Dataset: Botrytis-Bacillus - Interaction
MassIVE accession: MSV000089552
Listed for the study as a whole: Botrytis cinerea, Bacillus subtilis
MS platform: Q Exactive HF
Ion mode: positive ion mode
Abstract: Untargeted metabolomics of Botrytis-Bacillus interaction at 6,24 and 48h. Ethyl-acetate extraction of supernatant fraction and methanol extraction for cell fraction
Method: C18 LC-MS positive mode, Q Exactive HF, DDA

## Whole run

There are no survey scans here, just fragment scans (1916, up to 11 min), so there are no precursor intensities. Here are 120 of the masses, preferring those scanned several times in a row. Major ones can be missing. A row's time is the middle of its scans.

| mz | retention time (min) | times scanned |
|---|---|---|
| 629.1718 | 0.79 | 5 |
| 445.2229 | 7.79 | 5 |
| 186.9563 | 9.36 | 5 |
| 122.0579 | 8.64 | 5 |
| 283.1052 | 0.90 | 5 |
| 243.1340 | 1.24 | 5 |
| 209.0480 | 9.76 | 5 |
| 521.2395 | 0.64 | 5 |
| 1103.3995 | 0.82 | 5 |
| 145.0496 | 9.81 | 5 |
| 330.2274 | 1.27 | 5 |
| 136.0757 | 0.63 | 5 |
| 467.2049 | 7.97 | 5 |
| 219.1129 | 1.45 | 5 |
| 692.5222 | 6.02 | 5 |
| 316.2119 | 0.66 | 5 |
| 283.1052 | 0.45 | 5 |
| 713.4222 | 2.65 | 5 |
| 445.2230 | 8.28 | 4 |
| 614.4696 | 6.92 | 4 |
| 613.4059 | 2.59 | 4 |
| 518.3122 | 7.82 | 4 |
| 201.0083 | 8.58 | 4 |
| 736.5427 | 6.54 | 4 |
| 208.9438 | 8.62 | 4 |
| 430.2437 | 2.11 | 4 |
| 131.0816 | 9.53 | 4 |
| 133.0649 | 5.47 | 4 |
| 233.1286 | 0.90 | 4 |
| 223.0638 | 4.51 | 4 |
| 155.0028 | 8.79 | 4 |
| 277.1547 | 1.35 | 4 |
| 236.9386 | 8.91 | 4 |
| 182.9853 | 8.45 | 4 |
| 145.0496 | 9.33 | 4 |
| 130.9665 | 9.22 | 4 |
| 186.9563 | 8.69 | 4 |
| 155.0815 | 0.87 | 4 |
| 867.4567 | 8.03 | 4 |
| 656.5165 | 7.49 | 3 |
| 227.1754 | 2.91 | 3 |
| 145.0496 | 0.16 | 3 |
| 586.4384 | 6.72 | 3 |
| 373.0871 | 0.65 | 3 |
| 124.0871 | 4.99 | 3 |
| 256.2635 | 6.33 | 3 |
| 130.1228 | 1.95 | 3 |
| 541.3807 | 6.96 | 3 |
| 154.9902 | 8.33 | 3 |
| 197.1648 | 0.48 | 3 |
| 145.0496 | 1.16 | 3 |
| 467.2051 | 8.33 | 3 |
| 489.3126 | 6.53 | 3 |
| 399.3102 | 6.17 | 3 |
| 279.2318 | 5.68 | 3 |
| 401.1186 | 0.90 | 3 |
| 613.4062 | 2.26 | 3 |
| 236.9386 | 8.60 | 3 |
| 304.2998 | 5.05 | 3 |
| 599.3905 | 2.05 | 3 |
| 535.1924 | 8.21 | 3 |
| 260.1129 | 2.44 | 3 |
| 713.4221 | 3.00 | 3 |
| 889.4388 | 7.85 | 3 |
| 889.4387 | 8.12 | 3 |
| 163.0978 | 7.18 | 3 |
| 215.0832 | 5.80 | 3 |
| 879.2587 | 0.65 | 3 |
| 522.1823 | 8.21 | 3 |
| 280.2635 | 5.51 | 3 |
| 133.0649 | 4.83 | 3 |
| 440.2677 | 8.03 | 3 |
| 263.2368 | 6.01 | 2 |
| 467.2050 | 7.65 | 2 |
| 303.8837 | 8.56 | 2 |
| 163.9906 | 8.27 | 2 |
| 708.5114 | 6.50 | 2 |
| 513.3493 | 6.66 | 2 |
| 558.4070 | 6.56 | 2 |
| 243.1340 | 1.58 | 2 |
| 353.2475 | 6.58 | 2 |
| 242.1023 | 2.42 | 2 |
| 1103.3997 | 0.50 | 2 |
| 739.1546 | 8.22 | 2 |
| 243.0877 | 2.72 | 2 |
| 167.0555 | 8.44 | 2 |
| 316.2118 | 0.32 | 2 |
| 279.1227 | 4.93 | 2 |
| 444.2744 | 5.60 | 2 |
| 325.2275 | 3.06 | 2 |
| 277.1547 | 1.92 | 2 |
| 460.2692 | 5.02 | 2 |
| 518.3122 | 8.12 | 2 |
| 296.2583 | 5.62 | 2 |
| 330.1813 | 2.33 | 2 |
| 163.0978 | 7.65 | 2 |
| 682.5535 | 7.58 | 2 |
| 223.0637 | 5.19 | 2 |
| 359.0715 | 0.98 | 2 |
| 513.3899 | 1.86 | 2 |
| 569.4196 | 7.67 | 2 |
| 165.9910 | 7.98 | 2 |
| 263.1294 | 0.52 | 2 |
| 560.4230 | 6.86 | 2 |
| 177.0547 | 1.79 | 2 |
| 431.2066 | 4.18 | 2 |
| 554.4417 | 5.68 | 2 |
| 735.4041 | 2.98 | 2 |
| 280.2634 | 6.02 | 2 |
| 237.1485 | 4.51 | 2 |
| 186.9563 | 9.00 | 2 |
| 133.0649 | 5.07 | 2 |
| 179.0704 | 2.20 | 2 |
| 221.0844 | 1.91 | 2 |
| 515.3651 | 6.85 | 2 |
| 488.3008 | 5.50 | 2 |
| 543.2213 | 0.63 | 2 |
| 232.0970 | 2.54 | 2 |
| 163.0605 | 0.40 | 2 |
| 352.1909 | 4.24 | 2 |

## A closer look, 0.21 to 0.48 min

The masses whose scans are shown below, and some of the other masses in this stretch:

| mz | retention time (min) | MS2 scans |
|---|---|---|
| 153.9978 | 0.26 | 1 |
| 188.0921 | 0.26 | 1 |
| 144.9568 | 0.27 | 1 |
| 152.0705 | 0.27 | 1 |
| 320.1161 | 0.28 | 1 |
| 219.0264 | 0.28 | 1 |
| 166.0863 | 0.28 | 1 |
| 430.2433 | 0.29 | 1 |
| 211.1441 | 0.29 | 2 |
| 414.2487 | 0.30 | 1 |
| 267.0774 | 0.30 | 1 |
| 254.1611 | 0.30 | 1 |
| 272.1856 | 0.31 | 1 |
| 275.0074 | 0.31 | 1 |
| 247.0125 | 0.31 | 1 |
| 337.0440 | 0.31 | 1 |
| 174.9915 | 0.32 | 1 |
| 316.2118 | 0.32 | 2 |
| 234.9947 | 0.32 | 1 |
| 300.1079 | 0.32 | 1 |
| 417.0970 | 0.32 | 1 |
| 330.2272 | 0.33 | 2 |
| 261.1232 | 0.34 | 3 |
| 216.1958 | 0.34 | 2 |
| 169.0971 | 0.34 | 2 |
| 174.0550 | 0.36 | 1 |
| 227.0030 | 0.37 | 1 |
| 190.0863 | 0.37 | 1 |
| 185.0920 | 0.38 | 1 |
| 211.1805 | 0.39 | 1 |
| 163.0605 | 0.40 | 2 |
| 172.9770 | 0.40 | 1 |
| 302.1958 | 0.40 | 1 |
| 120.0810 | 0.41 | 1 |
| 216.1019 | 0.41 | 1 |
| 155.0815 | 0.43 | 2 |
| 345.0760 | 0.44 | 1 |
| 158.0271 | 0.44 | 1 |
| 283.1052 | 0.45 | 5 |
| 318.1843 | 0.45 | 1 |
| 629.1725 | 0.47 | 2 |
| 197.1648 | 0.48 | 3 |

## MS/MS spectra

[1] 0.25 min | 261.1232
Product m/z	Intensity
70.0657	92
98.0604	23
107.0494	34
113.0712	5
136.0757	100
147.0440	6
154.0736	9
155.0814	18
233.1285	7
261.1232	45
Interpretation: [M+H]+ of cyclo(tyrosyl-prolyl) (C14H16N2O3); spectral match. O=C1C(Cc2ccc(O)cc2)N=C(O)C2CCCN12 Isomers are not excluded.
Peak assignments:
- m/z 70.0657 C4H8N+ pyrrolinium (proline/pyrrolidine immonium)
- m/z 98.0604 C5H8NO+
- m/z 107.0494 C7H7O+ hydroxybenzyl
- m/z 113.0712 C5H9N2O+
- m/z 136.0757 C8H10NO+ tyrosine immonium
- m/z 147.0440 C9H7O2+
- m/z 155.0814 C7H11N2O2+ from *C1N=C(O)C2CCCN2C1=O
- m/z 233.1285 C13H17N2O2+ (loss of CO)
- m/z 261.1232 C14H17N2O3+ precursor

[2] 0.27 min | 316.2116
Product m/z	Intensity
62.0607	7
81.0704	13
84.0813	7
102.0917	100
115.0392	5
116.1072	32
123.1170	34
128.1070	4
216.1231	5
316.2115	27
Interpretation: Tentatively COC(=O)CCC(=O)OCCN1C(C)(C)CC(O)CC1(C)C or a related isomer (C16H29NO5, [M+H]+). Class: Fatty Acyls.
Peak assignments:
- m/z 62.0607 C2H8NO+
- m/z 81.0704 C6H9+
- m/z 84.0813 C5H10N+
- m/z 102.0917 C5H12NO+
- m/z 115.0392 C5H7O3+
- m/z 116.1072 C6H14NO+
- m/z 123.1170 C9H15+
- m/z 128.1070 C7H14NO+
- m/z 216.1231 C10H18NO4+
- m/z 316.2115 C16H30NO5+ precursor
Structure candidates for C16H29NO5 [M+H]+, most likely first:
- COC(=O)CCC(=O)OCCN1C(C)(C)CC(O)CC1(C)C 0.32
- C=C(CC(=O)OC)OOCCN1C(C)(C)CC(O)CC1(C)C 0.06
- COC(=O)CCC(=O)OCCN1C(C)(C)CCC(O)C1(C)C 0.05
- COC(=O)CCC(=O)OC1CC(C)(C)N(CCO)C(C)(C)C1 (in silico) 0.03
- not listed 0.54

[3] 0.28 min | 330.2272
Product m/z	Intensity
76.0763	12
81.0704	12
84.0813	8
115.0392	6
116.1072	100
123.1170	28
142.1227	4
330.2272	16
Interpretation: Likely formula C17H31NO5 ([M+H]+, ion C17H32NO5+). Class: Fatty Acyls.
Peak assignments:
- m/z 76.0763 C3H10NO+
- m/z 81.0704 C6H9+
- m/z 84.0813 C5H10N+
- m/z 115.0392 C5H7O3+
- m/z 116.1072 C6H14NO+
- m/z 123.1170 C9H15+
- m/z 142.1227 C8H16NO+
- m/z 330.2272 C17H32NO5+ precursor
Structure candidates for C17H31NO5 [M+H]+, most likely first:
- COCCN1C(C)(C)CC(OC(=O)CCCC(=O)O)CC1(C)C (in silico) 0.09
- COCCN1C(C)(C)CC(OC(=O)CCC(=O)OC)CC1(C)C (in silico) 0.06
- not listed 0.85

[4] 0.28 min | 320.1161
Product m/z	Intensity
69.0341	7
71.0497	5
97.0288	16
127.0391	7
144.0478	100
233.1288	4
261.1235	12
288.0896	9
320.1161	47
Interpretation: Small ions: 127.0391 C6H7O3+, 97.0288 C5H5O2+, 69.0341 C4H5O+. Formula candidates: C13H22NO6S+, score 0.50.

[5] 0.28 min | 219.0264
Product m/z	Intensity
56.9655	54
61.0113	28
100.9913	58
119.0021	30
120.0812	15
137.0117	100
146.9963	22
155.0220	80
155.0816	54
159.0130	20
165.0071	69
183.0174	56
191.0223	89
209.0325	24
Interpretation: No confident match or formula.

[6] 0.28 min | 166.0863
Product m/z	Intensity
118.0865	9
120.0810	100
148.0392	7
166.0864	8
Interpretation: C9H11NO2, seen as [M+H]+; assigned to Phenylalanine, NC(Cc1ccccc1)C(=O)O.
Peak assignments:
- m/z 120.0810 C8H10N+ phenylalanine immonium
- m/z 166.0864 C9H12NO2+ precursor
Structure candidates for C9H11NO2 [M+H]+, most likely first:
- Phenylalanine, NC(Cc1ccccc1)C(=O)O 0.91
- not listed 0.09

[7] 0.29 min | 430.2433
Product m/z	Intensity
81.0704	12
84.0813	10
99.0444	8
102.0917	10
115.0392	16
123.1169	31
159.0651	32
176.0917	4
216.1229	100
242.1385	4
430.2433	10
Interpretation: Tentatively COC(=O)CCC(=O)OCCN1C(C)(C)CC(OC(=O)CCC(=O)OC)CC1(C)C or a related isomer (C21H35NO8, [M+H]+).
Peak assignments:
- m/z 81.0704 C6H9+
- m/z 84.0813 C5H10N+
- m/z 99.0444 C5H7O2+
- m/z 102.0917 C5H12NO+
- m/z 115.0392 C5H7O3+
- m/z 123.1169 C9H15+
- m/z 159.0651 C7H11O4+
- m/z 176.0917 C7H14NO4+
- m/z 216.1229 C10H18NO4+
- m/z 242.1385 C12H20NO4+
- m/z 430.2433 C21H36NO8+ precursor
Structure candidates for C21H35NO8 [M+H]+, most likely first:
- COC(=O)CCC(=O)OCCN1C(C)(C)CC(OC(=O)CCC(=O)OC)CC1(C)C 0.46
- not listed 0.54

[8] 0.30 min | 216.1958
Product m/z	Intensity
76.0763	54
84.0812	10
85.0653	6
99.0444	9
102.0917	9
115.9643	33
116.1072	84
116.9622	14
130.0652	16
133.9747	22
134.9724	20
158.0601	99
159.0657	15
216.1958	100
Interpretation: Likely formula C12H25NO2 ([M+H]+, ion C12H26NO2+).

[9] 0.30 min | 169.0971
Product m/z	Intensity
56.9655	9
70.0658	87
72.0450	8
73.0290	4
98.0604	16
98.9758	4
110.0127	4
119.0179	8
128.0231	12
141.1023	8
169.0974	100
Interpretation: [M+H]+ of C8H12N2O2; best candidate, uncertain: Cyclo(-Ala-Pro), CC1N=C(O)C2CCCN2C1=O. Class: Carboxylic acids and derivatives.
Peak assignments:
- m/z 70.0658 C4H8N+ (loss of C4H5NO2)
- m/z 72.0450 C3H6NO+ (loss of C5H7NO)
- m/z 73.0290 C3H5O2+ (loss of C5H8N2)
- m/z 98.0604 C5H8NO+ (loss of C3H5NO)
- m/z 141.1023 C7H13N2O+ (loss of CO)
- m/z 169.0974 C8H13N2O2+ precursor
Structure candidates for C8H12N2O2 [M+H]+, most likely first:
- Cyclo(-Ala-Pro), CC1N=C(O)C2CCCN2C1=O 0.68
- not listed 0.32

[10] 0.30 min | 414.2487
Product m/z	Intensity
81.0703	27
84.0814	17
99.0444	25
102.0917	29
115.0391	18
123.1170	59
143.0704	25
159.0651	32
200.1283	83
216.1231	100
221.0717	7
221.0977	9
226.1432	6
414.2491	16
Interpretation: Best ion formula, uncertain: C21H36NO7+.
Peak assignments:
- m/z 81.0703 C6H9+
- m/z 84.0814 C5H10N+
- m/z 99.0444 C5H7O2+
- m/z 102.0917 C5H12NO+
- m/z 115.0391 C5H7O3+
- m/z 123.1170 C9H15+
- m/z 143.0704 C7H11O3+
- m/z 159.0651 C7H11O4+
- m/z 200.1283 C10H18NO3+
- m/z 216.1231 C10H18NO4+
- m/z 414.2491 C21H36NO7+ precursor

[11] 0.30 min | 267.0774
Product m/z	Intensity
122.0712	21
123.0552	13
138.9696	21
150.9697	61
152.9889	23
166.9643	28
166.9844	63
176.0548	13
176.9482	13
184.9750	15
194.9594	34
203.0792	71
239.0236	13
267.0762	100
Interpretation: Small ions: 122.0712 C6H8N3+.

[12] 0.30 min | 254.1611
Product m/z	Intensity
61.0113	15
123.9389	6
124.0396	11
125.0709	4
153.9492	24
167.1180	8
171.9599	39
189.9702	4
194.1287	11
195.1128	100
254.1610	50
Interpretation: Best ion formula, uncertain: C11H20N5O2+.
Peak assignments:
- m/z 124.0396 C6H6NO2+
- m/z 125.0709 C6H9N2O+
- m/z 167.1180 C9H15N2O+ (loss of C2H5N3O)
- m/z 194.1287 C10H16N3O+ (loss of CH4N2O)
- m/z 195.1128 C10H15N2O2+ (loss of CH5N3)
- m/z 254.1610 C11H20N5O2+ precursor
Structure candidates for C11H19N5O2 [M+H]+, most likely first:
- Verpacamide A, NC(N)=NCCCC1NC(=O)C2CCCN2C1=O 0.39
- not listed 0.61

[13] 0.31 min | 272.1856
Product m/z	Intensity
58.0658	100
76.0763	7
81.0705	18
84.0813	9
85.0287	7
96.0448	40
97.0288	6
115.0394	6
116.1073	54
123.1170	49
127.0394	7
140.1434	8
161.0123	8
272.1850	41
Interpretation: Likely formula C14H25NO4 ([M+H]+, ion C14H26NO4+).
Peak assignments:
- m/z 58.0658 C3H8N+
- m/z 76.0763 C3H10NO+
- m/z 81.0705 C6H9+
- m/z 84.0813 C5H10N+
- m/z 85.0287 C4H5O2+
- m/z 96.0448 C5H6NO+
- m/z 97.0288 C5H5O2+
- m/z 115.0394 C5H7O3+
- m/z 116.1073 C6H14NO+
- m/z 123.1170 C9H15+
- m/z 127.0394 C6H7O3+
- m/z 140.1434 C9H18N+
- m/z 272.1850 C14H26NO4+ precursor
Structure candidates for C14H25NO4 [M+H]+, most likely first:
- COC(=O)CCC(=O)OC1CC(C)(C)NC(C)(C)C1 0.25
- CC1(C)CC(OC(=O)CCCC(=O)O)CC(C)(C)N1 0.23
- CC(CC(=O)OC1CC(C)(C)NC(C)(C)C1)C(=O)O 0.04
- not listed 0.48

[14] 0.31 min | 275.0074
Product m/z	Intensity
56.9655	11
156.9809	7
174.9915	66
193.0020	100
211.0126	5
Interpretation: Reads as metal adduct ion.

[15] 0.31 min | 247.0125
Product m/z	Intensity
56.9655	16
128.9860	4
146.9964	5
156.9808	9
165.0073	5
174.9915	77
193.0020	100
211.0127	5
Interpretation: Reads as metal adduct ion.

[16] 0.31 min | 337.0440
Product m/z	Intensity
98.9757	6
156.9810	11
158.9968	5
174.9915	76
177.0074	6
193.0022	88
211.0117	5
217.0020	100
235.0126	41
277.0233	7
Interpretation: Reads as metal adduct ion.

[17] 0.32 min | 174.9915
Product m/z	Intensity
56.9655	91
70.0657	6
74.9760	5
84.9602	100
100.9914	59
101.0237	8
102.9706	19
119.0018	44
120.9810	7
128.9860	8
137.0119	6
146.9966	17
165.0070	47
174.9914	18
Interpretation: Reads as calcium adduct ion (CaC4H7O5+).

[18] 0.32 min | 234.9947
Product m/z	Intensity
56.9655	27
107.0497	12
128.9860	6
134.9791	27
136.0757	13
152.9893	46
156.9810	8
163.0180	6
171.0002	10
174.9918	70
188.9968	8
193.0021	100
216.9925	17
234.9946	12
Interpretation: Reads as calcium adduct ion (CaC6H11O5S+).

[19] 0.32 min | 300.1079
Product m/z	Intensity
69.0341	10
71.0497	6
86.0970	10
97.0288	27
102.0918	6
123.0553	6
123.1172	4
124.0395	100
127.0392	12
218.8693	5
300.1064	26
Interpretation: Ion formula C13H18NO7+; adduct and structure open.
Peak assignments:
- m/z 69.0341 C4H5O+
- m/z 71.0497 C4H7O+
- m/z 86.0970 C5H12N+
- m/z 97.0288 C5H5O2+
- m/z 102.0918 C5H12NO+
- m/z 123.1172 C9H15+
- m/z 124.0395 C6H6NO2+
- m/z 127.0392 C6H7O3+
- m/z 300.1064 C13H18NO7+ precursor
Structure candidates for C13H17NO7 [M+H]+, most likely first:
- COC1OC(COC(=O)c2ccccn2)C(O)C(O)C1O 0.07
- COC1OC(COC(=O)c2cccnc2)C(O)C(O)C1O (in silico) 0.04
- not listed 0.89

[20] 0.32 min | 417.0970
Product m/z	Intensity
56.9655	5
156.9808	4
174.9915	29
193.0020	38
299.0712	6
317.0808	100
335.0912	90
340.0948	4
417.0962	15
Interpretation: Best ion formula, uncertain: C24H17O7+.
Peak assignments:
- m/z 299.0712 C20H11O3+
- m/z 317.0808 C20H13O4+
- m/z 335.0912 C20H15O5+ (loss of C4H2O2)
- m/z 417.0962 C24H17O7+ precursor

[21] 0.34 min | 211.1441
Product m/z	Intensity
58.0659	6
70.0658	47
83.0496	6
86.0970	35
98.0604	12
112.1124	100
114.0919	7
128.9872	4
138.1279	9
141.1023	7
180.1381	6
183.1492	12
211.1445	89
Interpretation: Likely formula C11H18N2O2 ([M+H]+, ion C11H19N2O2+).
Peak assignments:
- m/z 58.0659 C3H8N+
- m/z 70.0658 C4H8N+
- m/z 83.0496 C5H7O+
- m/z 86.0970 C5H12N+
- m/z 98.0604 C5H8NO+
- m/z 112.1124 C7H14N+ (loss of C4H5NO2)
- m/z 114.0919 C6H12NO+ (loss of C5H7NO)
- m/z 138.1279 C9H16N+ (loss of C2H3NO2)
- m/z 141.1023 C7H13N2O+ (loss of C4H6O)
- m/z 183.1492 C10H19N2O+ (loss of CO)
- m/z 211.1445 C11H19N2O2+ precursor
Structure candidates for C11H18N2O2 [M+H]+, most likely first:
- Cyclo(proline-leucine), CC(C)CC1NC(=O)C2CCCN2C1=O 0.44
- not listed 0.56

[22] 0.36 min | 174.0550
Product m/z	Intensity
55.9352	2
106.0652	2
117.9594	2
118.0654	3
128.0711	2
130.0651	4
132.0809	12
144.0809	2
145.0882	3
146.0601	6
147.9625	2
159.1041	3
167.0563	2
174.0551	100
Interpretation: Likely formula C10H7NO2 ([M+H]+, ion C10H8NO2+).

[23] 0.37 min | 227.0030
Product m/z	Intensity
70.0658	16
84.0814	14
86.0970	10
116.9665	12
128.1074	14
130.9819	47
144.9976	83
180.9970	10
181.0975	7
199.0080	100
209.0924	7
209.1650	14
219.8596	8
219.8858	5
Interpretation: Mass differences fit CO to 199.0080, CH2O2 to 180.9970.

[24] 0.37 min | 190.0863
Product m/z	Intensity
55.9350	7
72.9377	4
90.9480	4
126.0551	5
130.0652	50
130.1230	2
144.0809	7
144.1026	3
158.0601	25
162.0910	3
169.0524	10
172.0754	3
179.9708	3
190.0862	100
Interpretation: Likely formula C11H11NO2 ([M+H]+, ion C11H12NO2+).
Peak assignments:
- m/z 126.0551 C6H8NO2+ (loss of C5H4)
- m/z 130.0652 C9H8N+ (loss of C2H4O2)
- m/z 144.0809 C10H10N+ (loss of CH2O2)
- m/z 158.0601 C10H8NO+ (loss of CH4O)
- m/z 162.0910 C10H12NO+ (loss of CO)
- m/z 172.0754 C11H10NO+ (loss of H2O)
- m/z 190.0862 C11H12NO2+ precursor
Structure candidates for C11H11NO2 [M+H]+, most likely first:
- Indole-3-propionic acid, O=C(O)CCc1c[nH]c2ccccc12 0.23
- not listed 0.77

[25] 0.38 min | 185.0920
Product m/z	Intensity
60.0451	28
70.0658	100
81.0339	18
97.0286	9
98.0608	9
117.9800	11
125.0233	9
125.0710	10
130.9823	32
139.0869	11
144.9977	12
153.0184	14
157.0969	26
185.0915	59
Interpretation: Likely formula C8H12N2O3 ([M+H]+, ion C8H13N2O3+).
Peak assignments:
- m/z 60.0451 C2H6NO+
- m/z 70.0658 C4H8N+
- m/z 81.0339 C5H5O+
- m/z 97.0286 C5H5O2+ (loss of C3H8N2O)
- m/z 98.0608 C5H8NO+ (loss of C3H5NO2)
- m/z 125.0233 C6H5O3+ (loss of C2H8N2)
- m/z 125.0710 C6H9N2O+ (loss of C2H4O2)
- m/z 139.0869 C7H11N2O+ (loss of CH2O2)
- m/z 157.0969 C7H13N2O2+ (loss of CO)
- m/z 185.0915 C8H13N2O3+ precursor
Structure candidates for C8H12N2O3 [M+H]+, most likely first:
- O=C1NC(CO)C(=O)N2CCCC12 0.45
- not listed 0.55

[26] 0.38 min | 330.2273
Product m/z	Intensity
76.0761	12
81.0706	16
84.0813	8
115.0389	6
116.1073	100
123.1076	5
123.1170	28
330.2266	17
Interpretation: Likely formula C17H31NO5 ([M+H]+, ion C17H32NO5+). Class: Fatty Acyls.
Peak assignments:
- m/z 76.0761 C3H10NO+
- m/z 81.0706 C6H9+
- m/z 84.0813 C5H10N+
- m/z 115.0389 C5H7O3+
- m/z 116.1073 C6H14NO+
- m/z 123.1170 C9H15+
- m/z 330.2266 C17H32NO5+ precursor
Structure candidates for C17H31NO5 [M+H]+, most likely first:
- COCCN1C(C)(C)CC(OC(=O)CCCC(=O)O)CC1(C)C (in silico) 0.09
- COCCN1C(C)(C)CC(OC(=O)CCC(=O)OC)CC1(C)C (in silico) 0.06
- not listed 0.85

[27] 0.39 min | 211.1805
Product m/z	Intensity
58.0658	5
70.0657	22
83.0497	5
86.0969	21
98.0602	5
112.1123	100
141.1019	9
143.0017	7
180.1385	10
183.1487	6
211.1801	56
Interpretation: Likely formula C12H22N2O ([M+H]+, ion C12H23N2O+).
Peak assignments:
- m/z 58.0658 C3H8N+
- m/z 70.0657 C4H8N+
- m/z 83.0497 C5H7O+
- m/z 86.0969 C5H12N+
- m/z 98.0602 C5H8NO+
- m/z 112.1123 C7H14N+ (loss of C5H9NO)
- m/z 141.1019 C7H13N2O+ (loss of C5H10)
- m/z 180.1385 C11H18NO+ (loss of CH5N)
- m/z 183.1487 C10H19N2O+ (loss of C2H4)
- m/z 211.1801 C12H23N2O+ precursor

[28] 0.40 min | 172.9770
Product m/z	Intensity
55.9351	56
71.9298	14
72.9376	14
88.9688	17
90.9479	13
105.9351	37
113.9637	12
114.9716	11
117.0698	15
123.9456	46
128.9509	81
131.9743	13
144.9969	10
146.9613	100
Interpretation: Reads as inorganic or metal-containing ion.

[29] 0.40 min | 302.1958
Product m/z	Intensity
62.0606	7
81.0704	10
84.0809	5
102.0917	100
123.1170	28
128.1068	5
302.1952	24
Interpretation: [M+H]+ of C15H27NO5; best candidate, uncertain: CC1(C)CC(OC(=O)CCC(=O)O)CC(C)(C)N1CCO.
Peak assignments:
- m/z 62.0606 C2H8NO+
- m/z 81.0704 C6H9+
- m/z 84.0809 C5H10N+
- m/z 102.0917 C5H12NO+
- m/z 123.1170 C9H15+
- m/z 128.1068 C7H14NO+
- m/z 302.1952 C15H28NO5+ precursor
Structure candidates for C15H27NO5 [M+H]+, most likely first:
- CC1(C)CC(OC(=O)CCC(=O)O)CC(C)(C)N1CCO 0.65
- CC1(C)CC(O)CC(C)(C)N1CCOC(=O)CCC(=O)O 0.05
- CCON1C(C)(C)CC(OC(=O)CCC(=O)O)CC1(C)C 0.04
- CC(O)N1C(C)(C)CC(OC(=O)CCC(=O)O)CC1(C)C 0.03
- not listed 0.23

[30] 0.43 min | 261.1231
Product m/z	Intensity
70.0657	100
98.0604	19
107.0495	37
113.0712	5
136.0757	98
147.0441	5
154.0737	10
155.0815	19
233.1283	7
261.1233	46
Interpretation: [M+H]+, C14H16N2O3, O=C1C(Cc2ccc(O)cc2)N=C(O)C2CCCN12, cyclo(tyrosyl-prolyl) [level 2].
Peak assignments:
- m/z 70.0657 C4H8N+ pyrrolinium (proline/pyrrolidine immonium)
- m/z 98.0604 C5H8NO+
- m/z 107.0495 C7H7O+ hydroxybenzyl
- m/z 113.0712 C5H9N2O+
- m/z 136.0757 C8H10NO+ tyrosine immonium
- m/z 147.0441 C9H7O2+
- m/z 154.0737 C7H10N2O2+•
- m/z 155.0815 C7H11N2O2+ from *C1N=C(O)C2CCCN2C1=O
- m/z 233.1283 C13H17N2O2+ (loss of CO)
- m/z 261.1233 C14H17N2O3+ precursor

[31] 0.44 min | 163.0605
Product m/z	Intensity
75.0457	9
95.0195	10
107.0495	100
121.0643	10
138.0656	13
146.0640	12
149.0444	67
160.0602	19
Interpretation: Reads as siloxane background ion.

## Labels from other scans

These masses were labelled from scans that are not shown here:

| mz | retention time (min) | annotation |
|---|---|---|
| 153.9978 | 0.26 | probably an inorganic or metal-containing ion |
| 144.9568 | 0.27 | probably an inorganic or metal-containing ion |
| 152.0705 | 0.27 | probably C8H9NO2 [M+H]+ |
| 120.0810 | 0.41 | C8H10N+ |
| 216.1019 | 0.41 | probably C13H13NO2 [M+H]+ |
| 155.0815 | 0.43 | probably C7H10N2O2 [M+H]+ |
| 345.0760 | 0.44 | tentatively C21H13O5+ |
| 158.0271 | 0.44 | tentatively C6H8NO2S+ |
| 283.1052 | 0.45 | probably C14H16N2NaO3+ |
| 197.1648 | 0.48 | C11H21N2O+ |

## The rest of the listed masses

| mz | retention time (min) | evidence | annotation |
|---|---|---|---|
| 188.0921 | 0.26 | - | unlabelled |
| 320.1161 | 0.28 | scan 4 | unlabelled |
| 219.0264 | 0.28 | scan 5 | unlabelled |
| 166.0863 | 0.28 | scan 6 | Phenylalanine, C9H11NO2 [M+H]+ |
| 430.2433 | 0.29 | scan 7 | tentatively COC(=O)CCC(=O)OCCN1C(C)(C)CC(OC(=O)CCC(=O)OC)CC1(C)C or an isomer, C21H35NO8 [M+H]+, usually a lab contaminant |
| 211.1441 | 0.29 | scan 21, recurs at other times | probably C11H18N2O2 [M+H]+ (perhaps background, or a peak's tail) |
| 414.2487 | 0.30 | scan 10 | tentatively C21H36NO7+ |
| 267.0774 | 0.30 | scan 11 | unlabelled |
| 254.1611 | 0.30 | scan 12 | tentatively C11H20N5O2+ |
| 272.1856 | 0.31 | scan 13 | probably C14H25NO4 [M+H]+ |
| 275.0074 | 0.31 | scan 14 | probably a metal adduct ion |
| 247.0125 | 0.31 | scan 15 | probably a metal adduct ion |
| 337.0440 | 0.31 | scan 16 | probably a metal adduct ion |
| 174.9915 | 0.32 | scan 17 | probably a calcium adduct ion |
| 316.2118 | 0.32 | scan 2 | tentatively COC(=O)CCC(=O)OCCN1C(C)(C)CC(O)CC1(C)C or an isomer, C16H29NO5 [M+H]+, usually a lab contaminant |
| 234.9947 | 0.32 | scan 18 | probably a calcium adduct ion |
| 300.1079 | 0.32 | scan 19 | C13H18NO7+ |
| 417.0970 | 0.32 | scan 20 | tentatively C24H17O7+ |
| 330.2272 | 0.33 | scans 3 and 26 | probably C17H31NO5 [M+H]+ |
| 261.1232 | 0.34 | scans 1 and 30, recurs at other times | putatively cyclo(tyrosyl-prolyl), C14H16N2O3 [M+H]+ (perhaps background, or a peak's tail) |
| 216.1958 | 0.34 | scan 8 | probably C12H25NO2 [M+H]+ |
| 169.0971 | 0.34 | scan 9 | tentatively Cyclo(-Ala-Pro), C8H12N2O2 [M+H]+ |
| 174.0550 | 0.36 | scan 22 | probably C10H7NO2 [M+H]+ |
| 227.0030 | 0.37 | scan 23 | unlabelled |
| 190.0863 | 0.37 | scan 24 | probably C11H11NO2 [M+H]+ |
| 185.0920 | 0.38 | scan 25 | probably C8H12N2O3 [M+H]+ |
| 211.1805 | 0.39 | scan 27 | probably C12H22N2O [M+H]+ |
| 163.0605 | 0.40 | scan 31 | probably a siloxane background ion |
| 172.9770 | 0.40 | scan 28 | probably an inorganic or metal-containing ion |
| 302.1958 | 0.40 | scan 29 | tentatively CC1(C)CC(OC(=O)CCC(=O)O)CC(C)(C)N1CCO, C15H27NO5 [M+H]+, usually a lab contaminant |
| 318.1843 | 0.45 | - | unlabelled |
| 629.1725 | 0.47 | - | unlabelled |